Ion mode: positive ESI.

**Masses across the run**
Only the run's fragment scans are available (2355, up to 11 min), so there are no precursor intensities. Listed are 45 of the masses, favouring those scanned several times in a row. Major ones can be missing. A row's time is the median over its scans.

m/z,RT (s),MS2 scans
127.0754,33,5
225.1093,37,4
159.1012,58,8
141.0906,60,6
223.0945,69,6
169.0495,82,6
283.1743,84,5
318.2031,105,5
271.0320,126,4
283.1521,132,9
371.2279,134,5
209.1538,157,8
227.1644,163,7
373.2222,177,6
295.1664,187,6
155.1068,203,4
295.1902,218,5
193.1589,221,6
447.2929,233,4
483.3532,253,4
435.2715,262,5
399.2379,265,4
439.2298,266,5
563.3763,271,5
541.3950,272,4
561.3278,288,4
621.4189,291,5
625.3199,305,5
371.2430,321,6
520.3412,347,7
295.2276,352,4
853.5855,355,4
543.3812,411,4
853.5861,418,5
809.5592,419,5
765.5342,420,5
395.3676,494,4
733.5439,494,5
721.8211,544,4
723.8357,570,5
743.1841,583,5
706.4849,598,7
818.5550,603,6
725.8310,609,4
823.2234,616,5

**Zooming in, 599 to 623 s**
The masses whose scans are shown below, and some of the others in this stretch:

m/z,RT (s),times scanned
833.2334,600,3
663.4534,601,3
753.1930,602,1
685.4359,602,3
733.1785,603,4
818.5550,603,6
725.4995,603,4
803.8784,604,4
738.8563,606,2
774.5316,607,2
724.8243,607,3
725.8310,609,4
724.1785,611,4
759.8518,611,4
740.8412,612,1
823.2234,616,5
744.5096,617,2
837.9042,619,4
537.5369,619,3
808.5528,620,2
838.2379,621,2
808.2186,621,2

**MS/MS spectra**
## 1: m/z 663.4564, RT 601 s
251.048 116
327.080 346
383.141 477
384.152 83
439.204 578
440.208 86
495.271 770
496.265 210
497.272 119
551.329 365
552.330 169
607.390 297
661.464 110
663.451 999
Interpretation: Likely Tris(2,4-di-tert-butylphenyl)phosphate, CC(C)(C)c1ccc(OP(=O)(Oc2ccc(C(C)(C)C)cc2C(C)(C)C)Oc2ccc(C(C)(C)C)cc2C(C)(C)C)c(C(C)(C)C)c1 (C42H63O4P, [M+H]+).

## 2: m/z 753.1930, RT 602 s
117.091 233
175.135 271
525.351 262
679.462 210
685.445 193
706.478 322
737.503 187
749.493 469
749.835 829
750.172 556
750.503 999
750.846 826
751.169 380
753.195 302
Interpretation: Fragments with one fitting formula: 117.091 C6H13O2+. Formula: undetermined. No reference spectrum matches.

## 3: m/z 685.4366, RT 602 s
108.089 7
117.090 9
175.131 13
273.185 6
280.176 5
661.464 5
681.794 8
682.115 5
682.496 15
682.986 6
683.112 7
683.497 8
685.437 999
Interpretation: Appears at about the same time as scan 1, and the two masses fit one molecule, C42H63O4P, as [M+H]+ there and [M+Na]+ here. So this ion is probably C42H63NaO4P+.

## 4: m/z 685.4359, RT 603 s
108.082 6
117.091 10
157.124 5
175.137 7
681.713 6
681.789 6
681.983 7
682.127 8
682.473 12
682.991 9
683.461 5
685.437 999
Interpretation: Comes out with scan 1, and the two masses fit one molecule, C42H63O4P, as [M+H]+ there and [M+Na]+ here. The ion is then C42H63NaO4P+.

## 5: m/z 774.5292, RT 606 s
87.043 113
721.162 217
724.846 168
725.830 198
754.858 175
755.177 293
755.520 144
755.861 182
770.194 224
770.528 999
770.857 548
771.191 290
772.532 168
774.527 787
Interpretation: Fragments with one fitting formula: 87.043 C4H7O2+. Formula: undetermined. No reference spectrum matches.

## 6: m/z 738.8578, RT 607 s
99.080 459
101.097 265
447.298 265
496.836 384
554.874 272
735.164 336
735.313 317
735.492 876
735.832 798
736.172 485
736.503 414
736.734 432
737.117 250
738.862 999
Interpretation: Fragments with one fitting formula: 101.097 C6H13O+, 99.080 C6H11O+. Formula: undetermined. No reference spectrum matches.

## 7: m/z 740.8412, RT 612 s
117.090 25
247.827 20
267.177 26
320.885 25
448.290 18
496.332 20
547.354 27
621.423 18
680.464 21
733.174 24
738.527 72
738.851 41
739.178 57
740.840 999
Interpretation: Formula: undetermined. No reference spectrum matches.

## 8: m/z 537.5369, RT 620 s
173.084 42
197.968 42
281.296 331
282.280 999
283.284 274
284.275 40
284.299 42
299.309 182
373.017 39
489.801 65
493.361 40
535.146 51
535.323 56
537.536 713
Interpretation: [M+H]+ of C34H68N2O2; a weak lead is N-[2-(hexadecanoylamino)ethyl]hexadecanamide, CCCCCCCCCCCCCCCC(=O)NCCNC(=O)CCCCCCCCCCCCCCC or something close to it. Confidence 0.67. Likely class: Fatty Acyls.
Peak formulas, by exact mass:
- 281.296 C18H37N2+
- 282.280 C18H36NO+
- 537.536 precursor

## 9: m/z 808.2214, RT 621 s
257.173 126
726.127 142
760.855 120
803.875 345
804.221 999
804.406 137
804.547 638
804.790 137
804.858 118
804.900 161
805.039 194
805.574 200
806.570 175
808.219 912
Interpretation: Formula: undetermined. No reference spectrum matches.

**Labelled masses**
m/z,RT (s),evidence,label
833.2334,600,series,"likely a PEG-type polymer or detergent, one of a series 44.026 Da apart in neutral mass"
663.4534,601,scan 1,"likely Tris(2,4-di-tert-butylphenyl)phosphate, C42H63O4P [M+H]+, usually a lab contaminant"
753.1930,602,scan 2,unknown
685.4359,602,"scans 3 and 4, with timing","probably [M+Na]+ of the molecule that gives 663.4534 (likely Tris(2,4-di-tert-butylphenyl)phosphate), usually a lab contaminant"
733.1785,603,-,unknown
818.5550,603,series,"likely a PEG-type polymer or detergent, one of a series 44.026 Da apart in neutral mass"
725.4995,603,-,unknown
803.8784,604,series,"likely a PEG-type polymer or detergent, one of a series 44.026 Da apart in neutral mass"
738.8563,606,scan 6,unknown
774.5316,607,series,"likely a PEG-type polymer or detergent, one of a series 44.026 Da apart in neutral mass"
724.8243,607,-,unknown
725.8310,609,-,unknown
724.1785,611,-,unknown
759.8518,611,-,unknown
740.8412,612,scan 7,unknown
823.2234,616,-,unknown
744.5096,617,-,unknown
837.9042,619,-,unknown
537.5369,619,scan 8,"tentatively N-[2-(hexadecanoylamino)ethyl]hexadecanamide or an isomer, C34H68N2O2 [M+H]+, usually a lab contaminant"
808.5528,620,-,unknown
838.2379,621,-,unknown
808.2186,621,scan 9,unknown

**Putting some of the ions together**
- At 601 s, 2 masses probably come from one molecule, likely Tris(2,4-di-tert-butylphenyl)phosphate (C42H63O4P), usually a lab contaminant: 663.4534 [M+H]+ and 685.4359 [M+Na]+.